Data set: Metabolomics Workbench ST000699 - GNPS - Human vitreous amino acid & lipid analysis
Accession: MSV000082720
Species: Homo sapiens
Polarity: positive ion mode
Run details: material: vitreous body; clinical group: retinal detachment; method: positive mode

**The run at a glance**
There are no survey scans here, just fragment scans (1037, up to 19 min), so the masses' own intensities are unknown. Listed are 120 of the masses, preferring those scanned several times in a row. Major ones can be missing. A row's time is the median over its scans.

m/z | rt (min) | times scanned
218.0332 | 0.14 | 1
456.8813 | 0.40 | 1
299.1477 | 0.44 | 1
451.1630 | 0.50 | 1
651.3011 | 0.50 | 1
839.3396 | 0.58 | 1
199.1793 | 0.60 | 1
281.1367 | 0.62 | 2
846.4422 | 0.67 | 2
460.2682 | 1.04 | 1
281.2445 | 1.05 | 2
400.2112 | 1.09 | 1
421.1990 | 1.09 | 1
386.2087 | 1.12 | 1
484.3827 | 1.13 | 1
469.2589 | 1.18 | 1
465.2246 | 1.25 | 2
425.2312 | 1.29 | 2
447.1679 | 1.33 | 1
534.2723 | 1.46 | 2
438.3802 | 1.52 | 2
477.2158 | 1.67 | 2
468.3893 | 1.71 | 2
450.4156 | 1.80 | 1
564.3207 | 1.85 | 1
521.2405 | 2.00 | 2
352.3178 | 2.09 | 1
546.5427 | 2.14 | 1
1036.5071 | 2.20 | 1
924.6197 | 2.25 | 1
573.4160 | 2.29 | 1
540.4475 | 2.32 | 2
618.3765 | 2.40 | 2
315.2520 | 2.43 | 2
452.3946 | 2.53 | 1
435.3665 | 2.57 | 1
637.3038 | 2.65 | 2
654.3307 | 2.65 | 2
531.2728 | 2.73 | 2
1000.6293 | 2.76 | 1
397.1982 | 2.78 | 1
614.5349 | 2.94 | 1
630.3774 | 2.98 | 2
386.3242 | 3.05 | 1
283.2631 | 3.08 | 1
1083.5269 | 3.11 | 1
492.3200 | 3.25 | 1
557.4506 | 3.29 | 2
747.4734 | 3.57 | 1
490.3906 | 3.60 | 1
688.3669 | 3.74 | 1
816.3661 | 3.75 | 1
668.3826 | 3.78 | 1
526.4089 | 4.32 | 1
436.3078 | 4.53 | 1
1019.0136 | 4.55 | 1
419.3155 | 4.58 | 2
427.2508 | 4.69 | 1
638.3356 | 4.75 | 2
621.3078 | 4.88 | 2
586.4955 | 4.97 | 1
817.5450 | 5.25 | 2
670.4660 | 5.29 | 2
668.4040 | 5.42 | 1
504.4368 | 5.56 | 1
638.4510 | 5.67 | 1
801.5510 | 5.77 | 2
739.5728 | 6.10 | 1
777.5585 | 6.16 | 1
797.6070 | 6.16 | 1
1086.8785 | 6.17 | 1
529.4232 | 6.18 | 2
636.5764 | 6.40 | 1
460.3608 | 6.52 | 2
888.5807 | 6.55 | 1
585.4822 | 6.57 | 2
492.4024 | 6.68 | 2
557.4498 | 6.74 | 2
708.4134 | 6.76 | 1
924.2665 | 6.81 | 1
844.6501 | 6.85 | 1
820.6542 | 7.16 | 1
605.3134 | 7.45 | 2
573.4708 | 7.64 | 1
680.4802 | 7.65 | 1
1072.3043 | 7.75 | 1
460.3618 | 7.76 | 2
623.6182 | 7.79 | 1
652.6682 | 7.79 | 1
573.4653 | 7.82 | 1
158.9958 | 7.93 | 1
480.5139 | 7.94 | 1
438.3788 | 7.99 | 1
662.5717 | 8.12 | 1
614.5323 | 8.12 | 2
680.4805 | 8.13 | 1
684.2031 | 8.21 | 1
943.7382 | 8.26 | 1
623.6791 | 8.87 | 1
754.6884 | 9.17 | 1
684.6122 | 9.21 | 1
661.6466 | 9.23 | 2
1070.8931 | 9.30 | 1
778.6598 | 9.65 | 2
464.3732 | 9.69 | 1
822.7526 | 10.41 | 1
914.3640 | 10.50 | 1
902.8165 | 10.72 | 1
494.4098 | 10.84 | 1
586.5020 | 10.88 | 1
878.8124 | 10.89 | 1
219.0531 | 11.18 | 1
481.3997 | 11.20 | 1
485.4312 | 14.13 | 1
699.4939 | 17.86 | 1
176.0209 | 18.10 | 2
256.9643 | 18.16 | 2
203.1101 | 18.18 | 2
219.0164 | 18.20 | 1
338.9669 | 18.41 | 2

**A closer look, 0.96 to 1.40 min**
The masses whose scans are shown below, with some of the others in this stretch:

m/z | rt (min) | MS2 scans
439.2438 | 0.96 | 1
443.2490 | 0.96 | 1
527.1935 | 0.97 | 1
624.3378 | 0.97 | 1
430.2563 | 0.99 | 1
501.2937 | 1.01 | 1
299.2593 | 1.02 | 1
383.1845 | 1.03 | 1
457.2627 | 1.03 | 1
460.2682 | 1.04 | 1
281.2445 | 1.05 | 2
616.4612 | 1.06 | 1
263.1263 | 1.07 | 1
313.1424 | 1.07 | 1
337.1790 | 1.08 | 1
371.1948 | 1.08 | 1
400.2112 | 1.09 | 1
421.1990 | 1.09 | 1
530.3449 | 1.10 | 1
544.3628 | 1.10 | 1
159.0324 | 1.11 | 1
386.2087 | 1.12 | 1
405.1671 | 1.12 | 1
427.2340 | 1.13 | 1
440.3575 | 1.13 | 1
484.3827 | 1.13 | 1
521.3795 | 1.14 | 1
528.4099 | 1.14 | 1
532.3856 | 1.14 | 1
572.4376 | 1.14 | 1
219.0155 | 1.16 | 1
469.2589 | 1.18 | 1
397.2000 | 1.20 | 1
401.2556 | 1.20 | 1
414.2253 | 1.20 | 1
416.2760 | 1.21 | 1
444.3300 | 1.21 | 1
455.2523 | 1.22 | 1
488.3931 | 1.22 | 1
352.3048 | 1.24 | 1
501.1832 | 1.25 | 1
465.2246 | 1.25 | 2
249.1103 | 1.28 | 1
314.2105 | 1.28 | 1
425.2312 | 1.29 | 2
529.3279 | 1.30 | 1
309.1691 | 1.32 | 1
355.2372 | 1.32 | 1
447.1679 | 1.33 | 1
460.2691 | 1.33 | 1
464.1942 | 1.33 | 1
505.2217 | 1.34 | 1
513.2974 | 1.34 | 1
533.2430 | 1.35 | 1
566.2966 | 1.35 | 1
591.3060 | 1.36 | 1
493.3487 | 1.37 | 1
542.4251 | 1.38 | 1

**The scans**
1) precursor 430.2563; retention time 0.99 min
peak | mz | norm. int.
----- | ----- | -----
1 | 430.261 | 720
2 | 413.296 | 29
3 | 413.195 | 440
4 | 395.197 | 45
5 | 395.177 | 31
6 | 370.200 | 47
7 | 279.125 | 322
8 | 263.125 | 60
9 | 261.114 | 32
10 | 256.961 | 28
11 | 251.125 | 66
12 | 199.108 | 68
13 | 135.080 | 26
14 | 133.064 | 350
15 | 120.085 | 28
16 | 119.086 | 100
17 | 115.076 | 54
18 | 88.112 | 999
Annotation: Low-mass fragments fit 119.086 C9H11+, 88.112 C5H14N+.

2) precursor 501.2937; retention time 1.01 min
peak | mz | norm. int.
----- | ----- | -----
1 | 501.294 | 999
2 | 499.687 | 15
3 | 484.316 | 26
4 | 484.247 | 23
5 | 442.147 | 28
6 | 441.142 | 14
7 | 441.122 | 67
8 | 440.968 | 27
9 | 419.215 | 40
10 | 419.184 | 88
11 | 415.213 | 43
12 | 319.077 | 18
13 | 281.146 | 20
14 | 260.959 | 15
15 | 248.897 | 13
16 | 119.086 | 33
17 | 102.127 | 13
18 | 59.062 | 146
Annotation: Composition C28H41N2O6+; not identified further. Another ion of the same compound would help confirm this.

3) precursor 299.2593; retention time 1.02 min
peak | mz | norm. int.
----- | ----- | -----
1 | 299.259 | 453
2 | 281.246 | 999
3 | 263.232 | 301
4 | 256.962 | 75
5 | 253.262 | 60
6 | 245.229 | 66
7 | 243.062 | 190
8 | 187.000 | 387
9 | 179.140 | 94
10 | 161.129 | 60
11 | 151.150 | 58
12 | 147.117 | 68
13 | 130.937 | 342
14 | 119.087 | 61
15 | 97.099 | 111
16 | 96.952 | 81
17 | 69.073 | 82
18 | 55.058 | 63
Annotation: Composition C18H35O3+; not identified further. A better scan would help confirm this.

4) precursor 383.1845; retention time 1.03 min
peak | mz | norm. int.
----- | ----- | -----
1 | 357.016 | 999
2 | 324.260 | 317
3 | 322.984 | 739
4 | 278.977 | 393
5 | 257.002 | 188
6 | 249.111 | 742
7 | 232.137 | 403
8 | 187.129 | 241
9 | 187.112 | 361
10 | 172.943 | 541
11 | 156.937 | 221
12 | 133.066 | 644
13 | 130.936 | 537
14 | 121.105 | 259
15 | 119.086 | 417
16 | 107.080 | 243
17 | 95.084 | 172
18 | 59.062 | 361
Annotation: Composition C23H27O5+; not identified further. Another ion of the same compound would help confirm this.

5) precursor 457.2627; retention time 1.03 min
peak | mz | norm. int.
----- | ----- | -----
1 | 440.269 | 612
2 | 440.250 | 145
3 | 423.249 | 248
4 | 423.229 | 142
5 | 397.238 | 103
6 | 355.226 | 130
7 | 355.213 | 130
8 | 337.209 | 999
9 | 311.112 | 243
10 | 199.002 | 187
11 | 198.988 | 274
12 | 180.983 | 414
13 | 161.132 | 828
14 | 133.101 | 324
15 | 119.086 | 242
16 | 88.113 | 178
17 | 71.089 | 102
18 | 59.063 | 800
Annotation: Low-mass fragments fit 133.101 C10H13+, 119.086 C9H11+, 88.113 C5H14N+.

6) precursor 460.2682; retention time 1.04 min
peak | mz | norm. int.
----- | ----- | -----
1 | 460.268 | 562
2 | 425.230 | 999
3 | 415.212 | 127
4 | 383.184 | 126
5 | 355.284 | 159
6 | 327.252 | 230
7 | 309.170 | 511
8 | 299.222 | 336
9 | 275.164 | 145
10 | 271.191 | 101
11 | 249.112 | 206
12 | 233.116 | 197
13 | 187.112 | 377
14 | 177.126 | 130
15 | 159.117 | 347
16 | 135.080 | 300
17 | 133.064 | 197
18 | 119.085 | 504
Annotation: Likely formula C26H34O6 ([M+NH4]+, ion C26H38NO6+). (p = 0.90).
Fragment ions: 119.085 C9H11+; 133.064 C9H9O+; 135.080 C9H11O+; 159.117 C12H15+; 177.126 C12H17O+; 187.112 C13H15O+; 233.116 C14H17O3+; 249.112 C14H17O4+; 271.191 C15H27O4+; 275.164 C17H23O3+; 299.222 C17H31O4+; 309.170 C17H25O5+; 383.184 C23H27O5+; 415.212 C24H31O6+ (loss of C2H7N); 425.230 C26H33O5+ (loss of H2O + NH3); 460.268 precursor

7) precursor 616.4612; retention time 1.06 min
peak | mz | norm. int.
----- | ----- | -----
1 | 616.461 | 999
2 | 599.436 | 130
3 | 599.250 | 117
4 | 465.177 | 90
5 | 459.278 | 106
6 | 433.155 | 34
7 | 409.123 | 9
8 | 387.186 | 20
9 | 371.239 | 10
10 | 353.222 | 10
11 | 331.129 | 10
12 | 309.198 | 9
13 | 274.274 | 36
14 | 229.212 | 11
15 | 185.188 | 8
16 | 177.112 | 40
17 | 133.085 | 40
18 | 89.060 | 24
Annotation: Composition C30H66NO11+; not identified further. (p = 0.98). Likely class: Organooxygen compounds.
Fragment ions: 89.060 C4H9O2+; 133.085 C6H13O3+; 177.112 C8H17O4+; 274.274 C16H36NO2+; 459.278 C20H43O11+; 599.436 C30H63O11+ (loss of NH3); 616.461 precursor

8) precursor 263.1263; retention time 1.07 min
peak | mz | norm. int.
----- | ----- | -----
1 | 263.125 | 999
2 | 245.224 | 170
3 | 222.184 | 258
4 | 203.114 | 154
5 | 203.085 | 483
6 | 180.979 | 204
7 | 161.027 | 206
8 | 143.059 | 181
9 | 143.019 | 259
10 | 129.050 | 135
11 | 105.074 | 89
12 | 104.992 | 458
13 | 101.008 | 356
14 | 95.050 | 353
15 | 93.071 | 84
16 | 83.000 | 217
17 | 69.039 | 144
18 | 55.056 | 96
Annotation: Ion formula probably C15H19O4+. This spectrum alone may not be enough to confirm it. Much of the strong signal is not assigned to this ion.

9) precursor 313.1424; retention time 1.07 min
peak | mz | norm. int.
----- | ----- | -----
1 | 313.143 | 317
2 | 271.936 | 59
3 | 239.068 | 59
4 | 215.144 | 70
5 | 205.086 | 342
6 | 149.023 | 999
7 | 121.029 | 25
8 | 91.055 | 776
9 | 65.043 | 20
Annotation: Likely Benzyl butyl phthalate, CCCCOC(=O)c1ccccc1C(=O)OCc1ccccc1 or a close isomer (C19H20O4, [M+H]+). (p = 0.81). Likely class: Benzene and substituted derivatives.
Fragment ions: 91.055 C7H7+; 149.023 C8H5O3+; 205.086 C12H13O3+; 215.144 C15H19O+ (loss of C4H2O3); 239.068 C15H11O3+ (loss of C4H10O); 313.143 precursor
Candidates for C19H20O4 [M+H]+, with the chance of each: Benzyl butyl phthalate, CCCCOC(=O)c1ccccc1C(=O)OCc1ccccc1: 0.45; other: 0.55

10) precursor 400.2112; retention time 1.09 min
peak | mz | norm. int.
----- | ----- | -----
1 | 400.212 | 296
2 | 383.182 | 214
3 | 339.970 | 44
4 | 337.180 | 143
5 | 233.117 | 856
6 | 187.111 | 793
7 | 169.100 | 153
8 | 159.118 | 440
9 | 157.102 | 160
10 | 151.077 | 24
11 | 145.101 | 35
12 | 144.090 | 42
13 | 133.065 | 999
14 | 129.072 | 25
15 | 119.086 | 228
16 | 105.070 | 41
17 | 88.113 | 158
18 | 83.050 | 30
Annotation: Likely formula C23H26O5 ([M+NH4]+, ion C23H30NO5+). (p = 0.93).
Fragment ions: 105.070 C8H9+; 119.086 C9H11+; 133.065 C9H9O+; 157.102 C12H13+; 159.118 C12H15+; 169.100 C13H13+; 187.111 C13H15O+; 233.117 C14H17O3+; 337.180 C22H25O3+ (loss of CH5NO2); 383.182 C23H27O5+ (loss of NH3); 400.212 precursor

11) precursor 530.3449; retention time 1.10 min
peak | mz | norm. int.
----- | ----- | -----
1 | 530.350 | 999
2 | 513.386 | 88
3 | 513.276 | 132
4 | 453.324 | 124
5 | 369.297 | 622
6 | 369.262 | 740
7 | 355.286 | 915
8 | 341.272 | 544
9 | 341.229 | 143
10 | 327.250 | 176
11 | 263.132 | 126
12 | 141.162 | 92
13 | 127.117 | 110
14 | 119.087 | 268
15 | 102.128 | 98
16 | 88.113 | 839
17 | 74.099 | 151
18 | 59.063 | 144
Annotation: Low-mass fragments fit 119.087 C9H11+, 102.128 C6H16N+, 88.113 C5H14N+.

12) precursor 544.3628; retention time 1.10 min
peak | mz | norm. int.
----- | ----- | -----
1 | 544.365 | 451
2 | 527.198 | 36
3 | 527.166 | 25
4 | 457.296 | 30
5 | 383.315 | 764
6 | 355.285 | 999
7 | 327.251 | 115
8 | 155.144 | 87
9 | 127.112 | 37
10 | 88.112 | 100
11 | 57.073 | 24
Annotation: Ranked ion formulas (unconfirmed): C32H50NO6+ 0.55. If C32H50NO6+: peaks explained: 383.315 C23H43O4+, 355.285 C21H39O4+, 327.251 C19H35O4+, 155.144 C10H19O+, 88.112 C5H14N+.

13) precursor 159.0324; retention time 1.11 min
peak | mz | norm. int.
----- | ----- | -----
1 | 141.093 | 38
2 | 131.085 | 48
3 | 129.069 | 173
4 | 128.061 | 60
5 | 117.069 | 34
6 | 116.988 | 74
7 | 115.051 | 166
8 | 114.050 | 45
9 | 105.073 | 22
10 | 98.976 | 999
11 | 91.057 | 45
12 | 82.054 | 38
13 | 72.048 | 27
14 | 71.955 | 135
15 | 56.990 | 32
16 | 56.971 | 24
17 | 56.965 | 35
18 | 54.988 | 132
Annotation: Reads as inorganic or metal-containing ion. (p = 0.80)

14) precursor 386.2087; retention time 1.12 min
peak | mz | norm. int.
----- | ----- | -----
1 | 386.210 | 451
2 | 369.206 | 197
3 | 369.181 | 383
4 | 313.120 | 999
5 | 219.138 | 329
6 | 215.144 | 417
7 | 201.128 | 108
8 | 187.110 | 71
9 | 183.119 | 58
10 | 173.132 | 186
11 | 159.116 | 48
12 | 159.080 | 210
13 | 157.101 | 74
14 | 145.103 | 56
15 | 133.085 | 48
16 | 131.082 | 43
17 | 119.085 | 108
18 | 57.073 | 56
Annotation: Precursor loses NH3 to 369.181. Low-mass fragments fit 157.101 C12H13+. Ranked ion formulas (unconfirmed): C18H32N3O4S+ 0.42; C21H28N3O4+ 0.30.

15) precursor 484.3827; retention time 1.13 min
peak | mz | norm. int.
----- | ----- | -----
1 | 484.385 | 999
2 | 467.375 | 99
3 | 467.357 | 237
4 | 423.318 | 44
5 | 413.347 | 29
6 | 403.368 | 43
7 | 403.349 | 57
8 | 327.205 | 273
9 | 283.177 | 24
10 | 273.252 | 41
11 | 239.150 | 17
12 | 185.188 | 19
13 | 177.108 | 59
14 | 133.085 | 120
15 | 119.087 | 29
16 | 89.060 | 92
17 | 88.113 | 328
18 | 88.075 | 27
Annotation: Composition C24H54NO8+; not identified further. (p = 0.97). Likely class: Organooxygen compounds.
Fragment ions: 89.060 C4H9O2+; 133.085 C6H13O3+; 185.188 C12H25O+; 239.150 C10H23O6+; 283.177 C12H27O7+; 467.357 C24H51O8+ (loss of NH3); 484.385 precursor

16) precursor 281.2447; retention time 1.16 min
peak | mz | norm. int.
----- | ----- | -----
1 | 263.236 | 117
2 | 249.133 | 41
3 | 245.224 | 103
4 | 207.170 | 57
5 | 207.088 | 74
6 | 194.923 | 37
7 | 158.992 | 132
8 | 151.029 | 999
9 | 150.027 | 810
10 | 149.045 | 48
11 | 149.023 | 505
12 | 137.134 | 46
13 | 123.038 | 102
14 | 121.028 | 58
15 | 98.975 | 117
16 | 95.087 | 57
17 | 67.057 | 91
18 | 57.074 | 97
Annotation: Ion formula probably C18H33O2+. A better scan would help confirm this. Much of the strong signal is not assigned to this ion.

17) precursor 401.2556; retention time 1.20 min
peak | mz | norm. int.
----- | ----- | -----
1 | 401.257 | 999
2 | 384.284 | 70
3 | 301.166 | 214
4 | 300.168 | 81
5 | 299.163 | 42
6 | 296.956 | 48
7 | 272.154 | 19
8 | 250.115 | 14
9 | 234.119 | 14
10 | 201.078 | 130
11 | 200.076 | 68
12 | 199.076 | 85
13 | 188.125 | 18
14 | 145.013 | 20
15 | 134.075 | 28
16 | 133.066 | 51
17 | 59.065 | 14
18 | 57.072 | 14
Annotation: Composition C18H40O7P+; not identified further. The selected precursor is its M+2 isotope peak.

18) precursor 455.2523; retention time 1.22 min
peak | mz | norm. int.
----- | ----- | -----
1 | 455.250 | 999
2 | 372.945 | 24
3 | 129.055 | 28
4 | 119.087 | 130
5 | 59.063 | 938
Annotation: Composition C26H35N2O5+; not identified further. Another ion of the same compound would help confirm this.

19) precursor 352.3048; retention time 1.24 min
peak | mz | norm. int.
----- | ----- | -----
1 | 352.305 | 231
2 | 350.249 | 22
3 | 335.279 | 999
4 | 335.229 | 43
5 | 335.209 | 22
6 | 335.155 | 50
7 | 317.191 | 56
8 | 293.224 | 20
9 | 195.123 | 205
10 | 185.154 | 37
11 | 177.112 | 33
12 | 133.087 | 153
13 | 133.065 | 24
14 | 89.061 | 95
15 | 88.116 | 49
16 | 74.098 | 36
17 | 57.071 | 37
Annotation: Likely formula C18H38O5 ([M+NH4]+, ion C18H42NO5+). (p = 0.90). Likely class: Organooxygen compounds.
Fragment ions: 195.123 C8H19O5+; 335.279 C18H39O5+ (loss of NH3); 352.305 precursor
Candidates for C18H38O5 [M+NH4]+, with the chance of each: 2-[2-[2-(2-decoxyethoxy)ethoxy]ethoxy]ethanol, CCCCCCCCCCOCCOCCOCCOCCO: 0.49; 2-[2-[2-[2-(8-methylnonoxy)ethoxy]ethoxy]ethoxy]ethanol, CC(C)CCCCCCCOCCOCCOCCOCCO: 0.04; other: 0.47

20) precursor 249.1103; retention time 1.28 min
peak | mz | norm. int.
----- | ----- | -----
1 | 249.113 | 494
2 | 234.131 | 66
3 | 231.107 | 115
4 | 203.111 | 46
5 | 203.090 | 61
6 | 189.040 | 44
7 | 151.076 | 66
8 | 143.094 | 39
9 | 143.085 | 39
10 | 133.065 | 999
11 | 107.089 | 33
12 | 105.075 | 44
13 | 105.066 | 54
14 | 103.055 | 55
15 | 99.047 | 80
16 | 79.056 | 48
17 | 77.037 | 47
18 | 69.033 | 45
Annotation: Ion formula probably C14H17O4+. This spectrum alone may not be enough to confirm it. (p = 0.68).
Fragment ions: 69.033 C4H5O+; 77.037 C6H5+; 103.055 C8H7+; 133.065 C9H9O+; 151.076 C9H11O2+ (loss of C5H6O2); 249.113 precursor

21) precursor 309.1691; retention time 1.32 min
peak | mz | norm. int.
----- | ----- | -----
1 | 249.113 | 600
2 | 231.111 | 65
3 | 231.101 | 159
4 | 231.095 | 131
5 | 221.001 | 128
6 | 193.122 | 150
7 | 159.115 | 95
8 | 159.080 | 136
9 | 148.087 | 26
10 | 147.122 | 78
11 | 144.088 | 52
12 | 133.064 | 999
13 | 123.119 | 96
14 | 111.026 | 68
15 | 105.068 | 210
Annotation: Ion formula probably C17H25O5+. (p = 0.74).
Fragment ions: 133.064 C9H9O+; 159.080 C11H11O+; 193.122 C12H17O2+; 231.101 C14H15O3+; 249.113 C14H17O4+ (loss of C3H8O)

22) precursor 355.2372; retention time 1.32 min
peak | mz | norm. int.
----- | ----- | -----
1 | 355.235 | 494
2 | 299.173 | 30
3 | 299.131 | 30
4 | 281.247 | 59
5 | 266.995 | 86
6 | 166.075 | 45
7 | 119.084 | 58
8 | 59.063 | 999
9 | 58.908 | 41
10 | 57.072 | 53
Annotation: Composition C22H31N2O2+; not identified further. Another ion of the same compound would help confirm this.

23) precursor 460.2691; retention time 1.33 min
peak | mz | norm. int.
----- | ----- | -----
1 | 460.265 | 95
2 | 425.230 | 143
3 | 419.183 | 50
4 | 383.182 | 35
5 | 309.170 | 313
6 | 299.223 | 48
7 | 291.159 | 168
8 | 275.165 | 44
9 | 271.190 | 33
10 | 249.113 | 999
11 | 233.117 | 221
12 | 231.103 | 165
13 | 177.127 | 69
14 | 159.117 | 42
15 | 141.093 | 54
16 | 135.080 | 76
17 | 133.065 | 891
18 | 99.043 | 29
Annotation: Likely formula C26H34O6 ([M+NH4]+, ion C26H38NO6+). (p = 0.82).
Fragment ions: 133.065 C9H9O+; 135.080 C9H11O+; 159.117 C12H15+; 177.127 C12H17O+; 231.103 C14H15O3+; 233.117 C14H17O3+; 249.113 C14H17O4+; 275.165 C17H23O3+; 291.159 C17H23O4+; 299.223 C17H31O4+; 309.170 C17H25O5+; 425.230 C26H33O5+ (loss of H2O + NH3); 460.265 precursor

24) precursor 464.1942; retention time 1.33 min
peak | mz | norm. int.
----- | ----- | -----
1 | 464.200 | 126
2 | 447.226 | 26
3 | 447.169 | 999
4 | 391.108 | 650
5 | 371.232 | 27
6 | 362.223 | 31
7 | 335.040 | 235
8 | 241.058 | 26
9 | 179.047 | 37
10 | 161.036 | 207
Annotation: Precursor loses NH3 to 447.169. Ranked ion formulas (unconfirmed): C27H27N3NaO3+ 0.16.

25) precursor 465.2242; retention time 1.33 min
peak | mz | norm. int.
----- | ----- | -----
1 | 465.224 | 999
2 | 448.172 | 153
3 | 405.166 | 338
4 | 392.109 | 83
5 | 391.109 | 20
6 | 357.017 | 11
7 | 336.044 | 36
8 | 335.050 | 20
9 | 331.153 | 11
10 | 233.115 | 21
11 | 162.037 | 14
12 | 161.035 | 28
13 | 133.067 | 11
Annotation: Elutes with scan 23, and the two masses fit one molecule, C26H34O6, as [M+NH4]+ there and [M+Na]+ here. The ion is then C26H34NaO6+.
Fragment ions: 405.166 C23H26NaO5+ (loss of C3H8O); 465.224 precursor

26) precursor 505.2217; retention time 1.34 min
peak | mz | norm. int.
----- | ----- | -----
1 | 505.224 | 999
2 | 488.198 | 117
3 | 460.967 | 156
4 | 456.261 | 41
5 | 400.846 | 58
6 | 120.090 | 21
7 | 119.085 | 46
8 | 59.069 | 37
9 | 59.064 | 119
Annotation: Precursor loses NH3 to 488.198. Low-mass fragments fit 119.085 C9H11+.

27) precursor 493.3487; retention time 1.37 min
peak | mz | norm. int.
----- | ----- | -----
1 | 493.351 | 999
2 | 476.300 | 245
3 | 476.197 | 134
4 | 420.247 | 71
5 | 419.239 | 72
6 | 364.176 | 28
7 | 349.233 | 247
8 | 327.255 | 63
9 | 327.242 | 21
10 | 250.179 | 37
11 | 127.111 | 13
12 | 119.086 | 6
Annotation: Ion formula probably C27H50NaO6+.

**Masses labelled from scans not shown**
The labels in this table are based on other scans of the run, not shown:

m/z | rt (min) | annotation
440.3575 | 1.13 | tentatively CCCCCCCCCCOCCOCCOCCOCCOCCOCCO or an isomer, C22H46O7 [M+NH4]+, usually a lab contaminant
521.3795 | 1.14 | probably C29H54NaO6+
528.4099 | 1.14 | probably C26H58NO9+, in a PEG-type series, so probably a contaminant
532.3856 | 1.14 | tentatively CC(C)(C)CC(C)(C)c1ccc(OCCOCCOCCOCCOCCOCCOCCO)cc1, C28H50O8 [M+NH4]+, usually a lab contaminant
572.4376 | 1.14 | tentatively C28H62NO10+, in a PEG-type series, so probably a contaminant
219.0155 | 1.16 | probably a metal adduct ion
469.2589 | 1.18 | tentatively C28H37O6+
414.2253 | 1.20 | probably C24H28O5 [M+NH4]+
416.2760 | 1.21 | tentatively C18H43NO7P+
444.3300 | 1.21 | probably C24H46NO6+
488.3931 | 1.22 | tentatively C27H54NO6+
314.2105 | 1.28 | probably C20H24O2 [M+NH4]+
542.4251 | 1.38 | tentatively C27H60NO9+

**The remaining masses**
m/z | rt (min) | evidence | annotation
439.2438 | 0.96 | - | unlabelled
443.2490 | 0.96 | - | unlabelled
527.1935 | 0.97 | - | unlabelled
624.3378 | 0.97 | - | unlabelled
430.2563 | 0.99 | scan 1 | unlabelled
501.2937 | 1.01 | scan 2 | probably C28H41N2O6+
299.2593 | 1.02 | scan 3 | probably C18H35O3+
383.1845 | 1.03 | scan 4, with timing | probably [M+H]+ of the molecule that gives 400.2112 (C23H26O5)
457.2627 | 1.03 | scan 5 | unlabelled
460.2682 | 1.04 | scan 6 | probably C26H34O6 [M+NH4]+
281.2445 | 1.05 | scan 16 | tentatively C18H33O2+ (the spectrum may be mixed)
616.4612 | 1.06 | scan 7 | C30H66NO11+, in a PEG-type series, so probably a contaminant
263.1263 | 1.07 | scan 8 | tentatively C15H19O4+ (the spectrum may be mixed)
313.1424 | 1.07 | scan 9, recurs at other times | likely Benzyl butyl phthalate or an isomer, C19H20O4 [M+H]+, usually a lab contaminant (perhaps background, or a peak's tail)
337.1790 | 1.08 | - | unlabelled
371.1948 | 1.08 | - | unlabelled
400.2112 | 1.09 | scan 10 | probably C23H26O5 [M+NH4]+
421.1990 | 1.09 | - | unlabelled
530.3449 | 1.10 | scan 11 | unlabelled
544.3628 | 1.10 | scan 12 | unlabelled
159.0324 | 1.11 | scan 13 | probably an inorganic or metal-containing ion
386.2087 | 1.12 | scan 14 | unlabelled
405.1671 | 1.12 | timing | probably [M+Na]+ of the molecule that gives 400.2112 (C23H26O5)
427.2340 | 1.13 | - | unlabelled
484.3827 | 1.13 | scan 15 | C24H54NO8+, in a PEG-type series, so probably a contaminant
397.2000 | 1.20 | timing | probably [M+H]+ of the molecule that gives 414.2253 (C24H28O5)
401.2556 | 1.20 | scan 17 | perhaps an isotope peak of C18H40O7P+
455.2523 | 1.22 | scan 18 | probably C26H35N2O5+
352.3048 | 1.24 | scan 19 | probably C18H38O5 [M+NH4]+
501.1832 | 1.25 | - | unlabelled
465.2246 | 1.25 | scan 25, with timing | probably [M+Na]+ of the molecule that gives 460.2691 (C26H34O6)
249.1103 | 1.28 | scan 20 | tentatively C14H17O4+
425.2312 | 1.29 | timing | probably [M+H-H2O]+ of the molecule that gives 460.2691 (C26H34O6)
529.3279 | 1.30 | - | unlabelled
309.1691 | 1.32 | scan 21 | tentatively C17H25O5+
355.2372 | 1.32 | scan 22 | probably C22H31N2O2+
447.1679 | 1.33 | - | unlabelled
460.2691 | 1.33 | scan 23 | probably C26H34O6 [M+NH4]+
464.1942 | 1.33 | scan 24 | unlabelled
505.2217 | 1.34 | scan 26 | unlabelled
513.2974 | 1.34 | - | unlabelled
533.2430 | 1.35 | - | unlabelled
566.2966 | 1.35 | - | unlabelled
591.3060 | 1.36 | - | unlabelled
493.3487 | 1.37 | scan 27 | tentatively C27H50NaO6+

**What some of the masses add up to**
- At 1.09 min, 3 masses probably come from one molecule, C23H26O5: 400.2112 [M+NH4]+, 383.1845 [M+H]+ and 405.1671 [M+Na]+.
- At 1.20 min, 2 masses probably come from one molecule, C24H28O5: 414.2253 [M+NH4]+ and 397.2000 [M+H]+.
- At 1.33 min, 3 masses probably come from one molecule, C26H34O6: 460.2691 [M+NH4]+, 465.2246 [M+Na]+ and 425.2312 [M+H-H2O]+.